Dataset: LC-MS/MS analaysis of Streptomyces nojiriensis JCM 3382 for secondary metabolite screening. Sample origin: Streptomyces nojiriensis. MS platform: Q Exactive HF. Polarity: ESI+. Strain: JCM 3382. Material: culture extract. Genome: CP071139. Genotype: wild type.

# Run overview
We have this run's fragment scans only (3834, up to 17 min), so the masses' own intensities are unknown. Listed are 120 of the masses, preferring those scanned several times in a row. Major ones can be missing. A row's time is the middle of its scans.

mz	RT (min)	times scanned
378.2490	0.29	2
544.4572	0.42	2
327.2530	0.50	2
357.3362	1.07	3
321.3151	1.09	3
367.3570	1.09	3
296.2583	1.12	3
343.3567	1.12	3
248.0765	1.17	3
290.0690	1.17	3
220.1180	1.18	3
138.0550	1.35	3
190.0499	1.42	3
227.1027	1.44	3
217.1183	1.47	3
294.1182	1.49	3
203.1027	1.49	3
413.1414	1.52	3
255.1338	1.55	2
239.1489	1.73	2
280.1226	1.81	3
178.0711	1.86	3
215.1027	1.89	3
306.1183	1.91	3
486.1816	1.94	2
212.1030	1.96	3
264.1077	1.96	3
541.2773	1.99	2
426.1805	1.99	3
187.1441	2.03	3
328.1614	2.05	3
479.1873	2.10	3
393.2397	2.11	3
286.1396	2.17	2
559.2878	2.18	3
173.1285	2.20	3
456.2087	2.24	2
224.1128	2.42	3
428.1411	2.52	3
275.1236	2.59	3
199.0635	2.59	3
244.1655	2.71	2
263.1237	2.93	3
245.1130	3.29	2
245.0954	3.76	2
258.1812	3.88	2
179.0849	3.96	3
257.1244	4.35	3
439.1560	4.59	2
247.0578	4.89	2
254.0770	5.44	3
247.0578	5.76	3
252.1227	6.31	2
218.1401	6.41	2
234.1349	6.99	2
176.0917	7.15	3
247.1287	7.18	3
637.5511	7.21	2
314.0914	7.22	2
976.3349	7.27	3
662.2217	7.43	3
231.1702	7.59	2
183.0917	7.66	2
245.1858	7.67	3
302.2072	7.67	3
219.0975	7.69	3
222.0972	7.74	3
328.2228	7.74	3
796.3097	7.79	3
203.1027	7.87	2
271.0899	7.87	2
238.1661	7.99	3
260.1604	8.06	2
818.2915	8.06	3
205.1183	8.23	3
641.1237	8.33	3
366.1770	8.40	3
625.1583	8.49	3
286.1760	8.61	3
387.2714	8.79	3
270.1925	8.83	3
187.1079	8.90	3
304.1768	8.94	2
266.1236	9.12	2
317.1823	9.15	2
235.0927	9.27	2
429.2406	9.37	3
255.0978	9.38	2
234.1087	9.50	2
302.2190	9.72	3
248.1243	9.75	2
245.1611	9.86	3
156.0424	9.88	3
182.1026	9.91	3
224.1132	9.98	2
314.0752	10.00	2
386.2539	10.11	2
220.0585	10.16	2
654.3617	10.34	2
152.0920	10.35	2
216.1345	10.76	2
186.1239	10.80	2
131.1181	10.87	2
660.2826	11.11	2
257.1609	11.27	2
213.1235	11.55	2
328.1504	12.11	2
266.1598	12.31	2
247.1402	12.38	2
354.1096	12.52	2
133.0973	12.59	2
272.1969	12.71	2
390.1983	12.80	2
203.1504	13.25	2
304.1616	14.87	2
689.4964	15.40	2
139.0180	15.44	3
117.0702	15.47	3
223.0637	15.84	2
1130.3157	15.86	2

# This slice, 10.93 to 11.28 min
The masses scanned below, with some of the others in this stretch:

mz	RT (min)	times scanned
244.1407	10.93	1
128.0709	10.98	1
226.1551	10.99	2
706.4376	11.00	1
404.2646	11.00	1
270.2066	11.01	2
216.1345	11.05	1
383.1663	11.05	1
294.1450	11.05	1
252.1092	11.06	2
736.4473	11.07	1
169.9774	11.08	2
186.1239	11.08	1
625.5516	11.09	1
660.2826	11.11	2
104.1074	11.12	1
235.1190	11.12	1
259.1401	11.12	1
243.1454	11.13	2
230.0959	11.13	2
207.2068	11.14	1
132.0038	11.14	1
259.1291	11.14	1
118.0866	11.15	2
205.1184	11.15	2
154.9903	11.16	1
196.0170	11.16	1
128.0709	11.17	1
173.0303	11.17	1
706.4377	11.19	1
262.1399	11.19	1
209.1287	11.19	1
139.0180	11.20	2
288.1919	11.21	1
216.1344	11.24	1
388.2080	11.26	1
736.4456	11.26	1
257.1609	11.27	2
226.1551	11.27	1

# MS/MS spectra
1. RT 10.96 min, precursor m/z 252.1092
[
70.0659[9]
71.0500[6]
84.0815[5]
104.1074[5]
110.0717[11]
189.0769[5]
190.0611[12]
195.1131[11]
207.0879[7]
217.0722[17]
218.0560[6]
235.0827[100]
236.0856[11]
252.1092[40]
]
Ion C10H14N5O3+, likely [M+H]+ of C10H13N5O3; structure open. Class: Carboxylic acids and derivatives.
Ranked candidates:
NC(=O)CC1NC(=O)C(Cc2cnc[nH]2)NC1=O as [M+H]+ (in silico), p=0.20
Asparaginyl-Histidine, NC(=O)CC(N)C(=O)NC(Cc1c[nH]cn1)C(=O)O as [M+H-H2O]+, p=0.04
none of these, p=0.76
Peak assignments:
252.1092 C10H14N5O3+ (precursor)
235.0827 C10H11N4O3+
217.0722 C10H9N4O2+
207.0879 C9H11N4O2+
190.0611 C9H8N3O2+
189.0769 C9H9N4O+
110.0717 C5H8N3+
84.0815 C5H10N+
71.0500 C4H7O+
70.0659 C4H8N+

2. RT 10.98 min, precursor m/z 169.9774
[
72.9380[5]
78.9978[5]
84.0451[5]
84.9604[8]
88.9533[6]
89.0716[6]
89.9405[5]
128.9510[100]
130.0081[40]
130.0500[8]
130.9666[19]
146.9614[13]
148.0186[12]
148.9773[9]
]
Likely inorganic or metal-containing ion.

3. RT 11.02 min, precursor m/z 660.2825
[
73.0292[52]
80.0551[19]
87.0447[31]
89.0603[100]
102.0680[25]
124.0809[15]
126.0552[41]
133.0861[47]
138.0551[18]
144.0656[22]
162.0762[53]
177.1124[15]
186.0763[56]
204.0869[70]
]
Small ions: 162.0762 C6H12NO4+, 144.0656 C6H10NO3+, 138.0551 C7H8NO2+, 133.0861 C6H13O3+, 126.0552 C6H8NO2+, 89.0603 C4H9O2+, 87.0447 C4H7O2+. Possible markers: 133.0861 (polyethylene glycol unit), 89.0603 (polyethylene glycol unit). Formula: undetermined. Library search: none.

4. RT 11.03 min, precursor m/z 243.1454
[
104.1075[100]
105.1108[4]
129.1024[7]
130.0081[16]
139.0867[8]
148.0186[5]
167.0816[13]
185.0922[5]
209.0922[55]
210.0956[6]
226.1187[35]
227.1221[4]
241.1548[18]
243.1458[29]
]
Mass differences fit NH3 to 226.1187. Tentative formulas, best first: C10H19N4O3+ 0.91. Top candidate: [M+H]+ of C10H18N4O3. Assuming C10H19N4O3+: assigned product ions: 226.1187 C10H16N3O3+, 185.0922 C8H13N2O3+, 167.0816 C8H11N2O2+, 139.0867 C7H11N2O+, 129.1024 C6H13N2O+, 104.1075 C5H14NO+. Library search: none.

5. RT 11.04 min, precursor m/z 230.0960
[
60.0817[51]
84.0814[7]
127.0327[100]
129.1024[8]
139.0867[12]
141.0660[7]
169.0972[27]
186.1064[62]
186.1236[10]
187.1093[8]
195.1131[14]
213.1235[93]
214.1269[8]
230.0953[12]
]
Ion formula C9H16N3O2S+; adduct and structure open.
Peak assignments:
230.0953 C9H16N3O2S+ (precursor)
186.1236 C8H16N3O2+
186.1064 C8H16N3S+
169.0972 C8H13N2O2+
141.0660 C6H9N2O2+
139.0867 C7H11N2O+
129.1024 C6H13N2O+
127.0327 C5H7N2S+
84.0814 C5H10N+
60.0817 C3H10N+

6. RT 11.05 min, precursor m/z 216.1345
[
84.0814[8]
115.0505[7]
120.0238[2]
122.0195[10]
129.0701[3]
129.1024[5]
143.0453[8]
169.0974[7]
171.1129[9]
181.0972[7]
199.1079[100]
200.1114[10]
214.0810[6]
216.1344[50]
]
Ion formula C9H18N3O3+; adduct and structure open. Class: Carboxylic acids and derivatives.
Peak assignments:
199.1079 C9H15N2O3+
181.0972 C9H13N2O2+
171.1129 C8H15N2O2+
169.0974 C8H13N2O2+
143.0453 C5H7N2O3+
129.1024 C6H13N2O+
115.0505 C4H7N2O2+
84.0814 C5H10N+

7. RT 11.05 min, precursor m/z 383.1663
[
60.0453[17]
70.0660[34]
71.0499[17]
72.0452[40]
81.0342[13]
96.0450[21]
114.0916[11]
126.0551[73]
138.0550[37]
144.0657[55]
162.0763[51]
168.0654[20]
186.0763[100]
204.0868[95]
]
Ion C14H27N2O10+, likely [M+H]+ of C14H26N2O10; structure open.
Peak assignments:
204.0868 C8H14NO5+
186.0763 C8H12NO4+
168.0654 C8H10NO3+
162.0763 C6H12NO4+
144.0657 C6H10NO3+
138.0550 C7H8NO2+
126.0551 C6H8NO2+
114.0916 C6H12NO+
96.0450 C5H6NO+
81.0342 C5H5O+
72.0452 C3H6NO+
71.0499 C4H7O+
70.0660 C4H8N+
60.0453 C2H6NO+

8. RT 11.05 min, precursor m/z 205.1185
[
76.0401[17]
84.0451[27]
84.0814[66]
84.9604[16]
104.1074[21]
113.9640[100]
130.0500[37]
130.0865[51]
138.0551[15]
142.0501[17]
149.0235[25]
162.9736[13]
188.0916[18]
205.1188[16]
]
Ion C8H17N2O4+, likely [M+H]+ of C8H16N2O4; structure open. Class: Carboxylic acids and derivatives.
Peak assignments:
205.1188 C8H17N2O4+ (precursor)
188.0916 C8H14NO4+
142.0501 C6H8NO3+
138.0551 C7H8NO2+
130.0865 C6H12NO2+
130.0500 C5H8NO3+
104.1074 C5H14NO+
84.0814 C5H10N+
84.0451 C4H6NO+
76.0401 C2H6NO2+

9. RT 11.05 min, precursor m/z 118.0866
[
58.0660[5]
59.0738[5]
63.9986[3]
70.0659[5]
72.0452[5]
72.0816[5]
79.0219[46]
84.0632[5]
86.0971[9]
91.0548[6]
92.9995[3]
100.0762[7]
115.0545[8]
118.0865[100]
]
Tentative composition C5H12NO2+.

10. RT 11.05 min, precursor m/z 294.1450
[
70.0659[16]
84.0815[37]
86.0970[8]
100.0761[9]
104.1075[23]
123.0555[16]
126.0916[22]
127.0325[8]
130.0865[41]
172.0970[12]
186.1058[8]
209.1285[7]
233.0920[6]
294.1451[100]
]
Tentative composition C14H20N3O4+.
Peak assignments:
294.1451 C14H20N3O4+ (precursor)
233.0920 C12H13N2O3+
209.1285 C11H17N2O2+
172.0970 C8H14NO3+
130.0865 C6H12NO2+
126.0916 C7H12NO+
123.0555 C6H7N2O+
104.1075 C5H14NO+
100.0761 C5H10NO+
86.0970 C5H12N+
84.0815 C5H10N+
70.0659 C4H8N+

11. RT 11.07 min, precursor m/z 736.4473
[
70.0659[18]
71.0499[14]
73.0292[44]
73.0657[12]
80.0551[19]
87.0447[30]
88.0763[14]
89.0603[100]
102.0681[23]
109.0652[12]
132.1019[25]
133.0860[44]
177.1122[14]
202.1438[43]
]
Small ions: 133.0860 C6H13O3+, 132.1019 C6H14NO2+, 109.0652 C7H9O+, 89.0603 C4H9O2+, 88.0763 C4H10NO+, 87.0447 C4H7O2+. Possible markers: 133.0860 (polyethylene glycol unit), 89.0603 (polyethylene glycol unit). Formula: undetermined. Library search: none.

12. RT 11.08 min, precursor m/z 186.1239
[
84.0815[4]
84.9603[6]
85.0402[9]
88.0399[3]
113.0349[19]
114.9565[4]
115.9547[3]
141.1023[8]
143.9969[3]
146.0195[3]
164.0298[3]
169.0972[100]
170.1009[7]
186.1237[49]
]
Ion formula C8H16N3O2+; adduct and structure open.
Ranked candidates for C8H15N3O2 [M+H]+:
NCCCCC1NC(=O)CNC1=O, p=0.43
none of these, p=0.57
Peak assignments:
186.1237 C8H16N3O2+ (precursor)
169.0972 C8H13N2O2+
141.1023 C7H13N2O+
113.0349 C4H5N2O2+
85.0402 C3H5N2O+
84.0815 C5H10N+

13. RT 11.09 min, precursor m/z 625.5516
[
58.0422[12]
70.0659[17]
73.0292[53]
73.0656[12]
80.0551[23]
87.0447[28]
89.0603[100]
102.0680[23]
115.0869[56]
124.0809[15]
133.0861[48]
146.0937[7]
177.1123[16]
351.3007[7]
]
Tentative composition C37H73N2O5+. The call may need more than this one scan.
Peak assignments:
351.3007 C21H39N2O2+
115.0869 C5H11N2O+
87.0447 C4H7O2+
73.0656 C4H9O+
73.0292 C3H5O2+
70.0659 C4H8N+

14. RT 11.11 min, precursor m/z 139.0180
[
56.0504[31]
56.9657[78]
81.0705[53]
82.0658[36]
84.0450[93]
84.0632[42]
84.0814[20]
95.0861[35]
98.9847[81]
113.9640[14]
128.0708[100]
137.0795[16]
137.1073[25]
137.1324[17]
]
Formula: undetermined. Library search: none.

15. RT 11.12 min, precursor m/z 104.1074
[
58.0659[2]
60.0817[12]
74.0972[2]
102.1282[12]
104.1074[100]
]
Tentative composition C5H14NO+.
Peak assignments:
104.1074 C5H14NO+ (precursor)
74.0972 C4H12N+
60.0817 C3H10N+
58.0659 C3H8N+

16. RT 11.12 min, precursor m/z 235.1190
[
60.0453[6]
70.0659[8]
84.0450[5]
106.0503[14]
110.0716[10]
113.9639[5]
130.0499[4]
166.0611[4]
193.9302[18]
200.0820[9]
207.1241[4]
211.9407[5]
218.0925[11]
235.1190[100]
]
Ion formula C11H15N4O2+; adduct and structure open. Class: Carboxylic acids and derivatives. A better scan would help confirm this.
Peak assignments:
235.1190 C11H15N4O2+ (precursor)
218.0925 C11H12N3O2+
207.1241 C10H15N4O+
200.0820 C11H10N3O+
166.0611 C7H8N3O2+
110.0716 C5H8N3+
84.0450 C4H6NO+
70.0659 C4H8N+
60.0453 C2H6NO+

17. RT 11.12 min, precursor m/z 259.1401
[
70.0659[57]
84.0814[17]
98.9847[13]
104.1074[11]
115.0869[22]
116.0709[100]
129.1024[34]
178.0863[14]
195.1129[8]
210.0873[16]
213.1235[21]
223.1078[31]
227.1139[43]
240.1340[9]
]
Tentative composition C10H19N4O4+. The call may need more than this one scan.
Peak assignments:
227.1139 C9H15N4O3+
210.0873 C9H12N3O3+
129.1024 C6H13N2O+
116.0709 C5H10NO2+
115.0869 C5H11N2O+
104.1074 C5H14NO+
84.0814 C5H10N+
70.0659 C4H8N+

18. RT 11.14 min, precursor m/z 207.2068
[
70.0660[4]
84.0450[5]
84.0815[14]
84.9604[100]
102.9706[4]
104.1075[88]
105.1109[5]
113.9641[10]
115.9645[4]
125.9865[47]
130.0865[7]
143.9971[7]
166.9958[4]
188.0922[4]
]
Tentative composition C10H27N2O2+. The call may need more than this one scan. Some main peaks are unassigned, so the spectrum may be mixed.

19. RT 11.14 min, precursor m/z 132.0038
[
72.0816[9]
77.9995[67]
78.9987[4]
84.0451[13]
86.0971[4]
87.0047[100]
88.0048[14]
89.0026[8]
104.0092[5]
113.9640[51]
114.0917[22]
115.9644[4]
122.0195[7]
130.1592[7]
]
Formula: undetermined. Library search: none.

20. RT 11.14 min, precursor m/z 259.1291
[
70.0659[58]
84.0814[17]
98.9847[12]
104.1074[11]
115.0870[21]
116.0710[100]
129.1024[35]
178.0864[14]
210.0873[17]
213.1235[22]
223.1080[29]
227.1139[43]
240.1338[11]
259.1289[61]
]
Ion C11H19N2O5+, likely [M+H]+ of C11H18N2O5; structure open. Class: Carboxylic acids and derivatives.
Peak assignments:
259.1289 C11H19N2O5+ (precursor)
223.1080 C11H15N2O3+
213.1235 C10H17N2O3+
178.0864 C10H12NO2+
129.1024 C6H13N2O+
116.0710 C5H10NO2+
115.0870 C5H11N2O+
104.1074 C5H14NO+
84.0814 C5H10N+
70.0659 C4H8N+

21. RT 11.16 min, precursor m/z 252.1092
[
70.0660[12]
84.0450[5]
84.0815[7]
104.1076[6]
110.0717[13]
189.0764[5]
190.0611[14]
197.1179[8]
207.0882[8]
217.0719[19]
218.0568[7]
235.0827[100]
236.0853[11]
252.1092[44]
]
Ion C10H14N5O3+, likely [M+H]+ of C10H13N5O3; structure open.
Ranked candidates:
NC(=O)CC1NC(=O)C(Cc2cnc[nH]2)NC1=O as [M+H]+ (in silico), p=0.20
Asparaginyl-Histidine, NC(=O)CC(N)C(=O)NC(Cc1c[nH]cn1)C(=O)O as [M+H-H2O]+, p=0.04
none of these, p=0.76
Peak assignments:
252.1092 C10H14N5O3+ (precursor)
235.0827 C10H11N4O3+
217.0719 C10H9N4O2+
207.0882 C9H11N4O2+
190.0611 C9H8N3O2+
110.0717 C5H8N3+
84.0815 C5H10N+
84.0450 C4H6NO+
70.0660 C4H8N+

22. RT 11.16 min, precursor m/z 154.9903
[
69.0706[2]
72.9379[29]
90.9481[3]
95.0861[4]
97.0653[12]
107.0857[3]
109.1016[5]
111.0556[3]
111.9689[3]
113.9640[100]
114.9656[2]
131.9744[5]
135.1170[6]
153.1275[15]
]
Reads as iron adduct ion (FeC4H7N2O+).

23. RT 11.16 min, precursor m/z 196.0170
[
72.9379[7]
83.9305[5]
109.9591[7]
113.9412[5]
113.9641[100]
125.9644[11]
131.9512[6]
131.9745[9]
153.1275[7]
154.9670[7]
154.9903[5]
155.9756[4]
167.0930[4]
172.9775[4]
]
Likely inorganic or metal-containing ion.

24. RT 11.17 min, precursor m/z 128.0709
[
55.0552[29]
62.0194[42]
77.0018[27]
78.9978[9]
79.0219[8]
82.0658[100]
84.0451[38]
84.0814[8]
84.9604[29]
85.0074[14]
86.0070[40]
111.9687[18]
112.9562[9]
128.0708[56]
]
Tentative composition C6H10NO2+. The call may need more than this one scan.

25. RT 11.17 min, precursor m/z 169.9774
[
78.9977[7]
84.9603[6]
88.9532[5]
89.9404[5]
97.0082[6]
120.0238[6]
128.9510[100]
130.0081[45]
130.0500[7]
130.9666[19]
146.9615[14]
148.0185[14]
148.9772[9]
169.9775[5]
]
Likely inorganic or metal-containing ion.

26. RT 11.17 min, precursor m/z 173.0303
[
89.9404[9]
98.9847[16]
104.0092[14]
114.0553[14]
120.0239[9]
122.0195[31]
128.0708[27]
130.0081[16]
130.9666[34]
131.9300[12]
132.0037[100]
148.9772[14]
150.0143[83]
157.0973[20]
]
Formula: undetermined. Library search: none.

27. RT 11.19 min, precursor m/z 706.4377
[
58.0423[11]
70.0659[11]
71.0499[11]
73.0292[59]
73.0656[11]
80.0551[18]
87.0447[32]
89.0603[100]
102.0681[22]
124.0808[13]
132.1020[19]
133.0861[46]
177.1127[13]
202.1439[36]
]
Small ions: 133.0861 C6H13O3+, 132.1020 C6H14NO2+, 89.0603 C4H9O2+, 87.0447 C4H7O2+. Possible markers: 133.0861 (polyethylene glycol unit), 89.0603 (polyethylene glycol unit). Formula: undetermined. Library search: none.

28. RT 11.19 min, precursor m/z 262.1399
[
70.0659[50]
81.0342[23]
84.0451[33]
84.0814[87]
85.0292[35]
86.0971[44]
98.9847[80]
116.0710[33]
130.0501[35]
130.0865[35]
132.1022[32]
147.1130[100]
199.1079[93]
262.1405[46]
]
Ion C10H20N3O5+, likely [M+H]+ of C10H19N3O5; structure open.
Peak assignments:
262.1405 C10H20N3O5+ (precursor)
199.1079 C9H15N2O3+
147.1130 C6H15N2O2+
132.1022 C6H14NO2+
130.0865 C6H12NO2+
130.0501 C5H8NO3+
116.0710 C5H10NO2+
86.0971 C5H12N+
85.0292 C4H5O2+
84.0814 C5H10N+
84.0451 C4H6NO+
81.0342 C5H5O+
70.0659 C4H8N+

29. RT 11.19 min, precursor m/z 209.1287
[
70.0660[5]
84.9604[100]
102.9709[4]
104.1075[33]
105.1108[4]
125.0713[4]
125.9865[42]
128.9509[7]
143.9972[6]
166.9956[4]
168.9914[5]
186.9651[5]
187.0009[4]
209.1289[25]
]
Tentative composition C11H17N2O2+. Another ion of the same compound would help confirm this. Some main peaks are unassigned, so the spectrum may be mixed.

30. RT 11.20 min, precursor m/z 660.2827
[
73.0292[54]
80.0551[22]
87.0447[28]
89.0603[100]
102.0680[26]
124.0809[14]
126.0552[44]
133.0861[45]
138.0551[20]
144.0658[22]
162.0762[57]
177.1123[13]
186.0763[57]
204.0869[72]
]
Small ions: 144.0658 C6H10NO3+, 138.0551 C7H8NO2+, 133.0861 C6H13O3+, 126.0552 C6H8NO2+, 89.0603 C4H9O2+, 87.0447 C4H7O2+. Possible markers: 133.0861 (polyethylene glycol unit), 89.0603 (polyethylene glycol unit). Formula: undetermined. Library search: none.

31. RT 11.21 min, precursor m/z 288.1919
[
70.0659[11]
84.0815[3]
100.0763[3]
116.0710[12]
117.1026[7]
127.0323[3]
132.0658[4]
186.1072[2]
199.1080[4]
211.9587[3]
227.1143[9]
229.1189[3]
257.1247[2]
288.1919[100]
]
Tentative composition C13H26N3O4+. The call may need more than this one scan.
Peak assignments:
288.1919 C13H26N3O4+ (precursor)
199.1080 C9H15N2O3+
132.0658 C5H10NO3+
117.1026 C5H13N2O+
116.0710 C5H10NO2+
100.0763 C5H10NO+
84.0815 C5H10N+
70.0659 C4H8N+

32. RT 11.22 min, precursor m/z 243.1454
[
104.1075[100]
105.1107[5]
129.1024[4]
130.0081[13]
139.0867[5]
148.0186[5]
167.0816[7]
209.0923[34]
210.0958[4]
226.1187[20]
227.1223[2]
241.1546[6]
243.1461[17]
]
Mass differences fit NH3 to 226.1187. Tentative formulas, best first: C10H19N4O3+ 0.96. Top candidate: [M+H]+ of C10H18N4O3. Assuming C10H19N4O3+: peaks explained: 226.1187 C10H16N3O3+, 167.0816 C8H11N2O2+, 139.0867 C7H11N2O+, 129.1024 C6H13N2O+, 104.1075 C5H14NO+. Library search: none.

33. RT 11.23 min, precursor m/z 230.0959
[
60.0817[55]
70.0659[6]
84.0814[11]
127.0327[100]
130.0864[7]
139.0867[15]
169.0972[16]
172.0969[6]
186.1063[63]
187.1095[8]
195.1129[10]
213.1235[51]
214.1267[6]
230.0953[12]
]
Ion formula C9H16N3O2S+; adduct and structure open.
Peak assignments:
230.0953 C9H16N3O2S+ (precursor)
186.1063 C8H16N3S+
169.0972 C8H13N2O2+
139.0867 C7H11N2O+
130.0864 C6H12NO2+
127.0327 C5H7N2S+
84.0814 C5H10N+
70.0659 C4H8N+
60.0817 C3H10N+

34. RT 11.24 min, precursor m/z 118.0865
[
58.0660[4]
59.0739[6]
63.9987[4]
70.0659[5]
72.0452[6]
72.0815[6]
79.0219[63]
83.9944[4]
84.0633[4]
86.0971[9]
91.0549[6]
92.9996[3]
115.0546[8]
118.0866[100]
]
Tentative composition C5H12NO2+.

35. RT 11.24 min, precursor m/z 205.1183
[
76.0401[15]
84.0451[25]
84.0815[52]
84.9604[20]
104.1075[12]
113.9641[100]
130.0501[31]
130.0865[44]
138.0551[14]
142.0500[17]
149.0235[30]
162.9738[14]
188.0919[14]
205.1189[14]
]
Ion C8H17N2O4+, likely [M+H]+ of C8H16N2O4; structure open. Class: Carboxylic acids and derivatives.
Peak assignments:
205.1189 C8H17N2O4+ (precursor)
188.0919 C8H14NO4+
142.0500 C6H8NO3+
138.0551 C7H8NO2+
130.0865 C6H12NO2+
130.0501 C5H8NO3+
104.1075 C5H14NO+
84.0815 C5H10N+
84.0451 C4H6NO+
76.0401 C2H6NO2+

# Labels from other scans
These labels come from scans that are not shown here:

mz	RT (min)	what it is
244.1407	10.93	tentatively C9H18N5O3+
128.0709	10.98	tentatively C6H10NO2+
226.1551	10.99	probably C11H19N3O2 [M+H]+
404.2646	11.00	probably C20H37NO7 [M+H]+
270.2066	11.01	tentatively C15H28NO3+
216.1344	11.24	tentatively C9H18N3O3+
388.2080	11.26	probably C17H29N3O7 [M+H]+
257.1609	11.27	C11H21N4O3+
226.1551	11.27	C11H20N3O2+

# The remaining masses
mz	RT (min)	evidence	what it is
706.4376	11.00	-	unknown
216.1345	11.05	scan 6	C9H18N3O3+
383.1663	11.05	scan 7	probably C14H26N2O10 [M+H]+
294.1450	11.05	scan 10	tentatively C14H20N3O4+
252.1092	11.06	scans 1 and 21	probably C10H13N5O3 [M+H]+
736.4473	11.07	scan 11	unknown
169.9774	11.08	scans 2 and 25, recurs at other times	probably an inorganic or metal-containing ion (perhaps background, or a peak's tail)
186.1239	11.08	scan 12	C8H16N3O2+
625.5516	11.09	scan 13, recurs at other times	tentatively C37H73N2O5+ (perhaps background, or a peak's tail)
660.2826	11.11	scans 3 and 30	unknown
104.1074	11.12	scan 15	tentatively C5H14NO+
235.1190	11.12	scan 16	probably C11H15N4O2+
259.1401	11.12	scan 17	tentatively C10H19N4O4+
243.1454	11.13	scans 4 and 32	unknown
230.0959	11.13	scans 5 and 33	C9H16N3O2S+
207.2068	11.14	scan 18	tentatively C10H27N2O2+ (the spectrum may be mixed)
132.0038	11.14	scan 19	unknown
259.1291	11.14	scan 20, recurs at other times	probably C11H18N2O5 [M+H]+ (perhaps background, or a peak's tail)
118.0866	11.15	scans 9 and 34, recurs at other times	tentatively C5H12NO2+ (perhaps background, or a peak's tail)
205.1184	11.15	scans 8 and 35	probably C8H16N2O4 [M+H]+
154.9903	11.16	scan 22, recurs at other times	probably an iron adduct ion (perhaps background, or a peak's tail)
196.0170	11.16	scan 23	probably an inorganic or metal-containing ion
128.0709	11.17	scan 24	tentatively C6H10NO2+
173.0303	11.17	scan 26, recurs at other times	unknown (perhaps background, or a peak's tail)
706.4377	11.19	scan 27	unknown
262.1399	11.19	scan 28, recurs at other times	probably C10H19N3O5 [M+H]+ (perhaps background, or a peak's tail)
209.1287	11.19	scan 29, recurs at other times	tentatively C11H17N2O2+ (the spectrum may be mixed) (perhaps background, or a peak's tail)
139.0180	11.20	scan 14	unknown
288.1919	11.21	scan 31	tentatively C13H26N3O4+
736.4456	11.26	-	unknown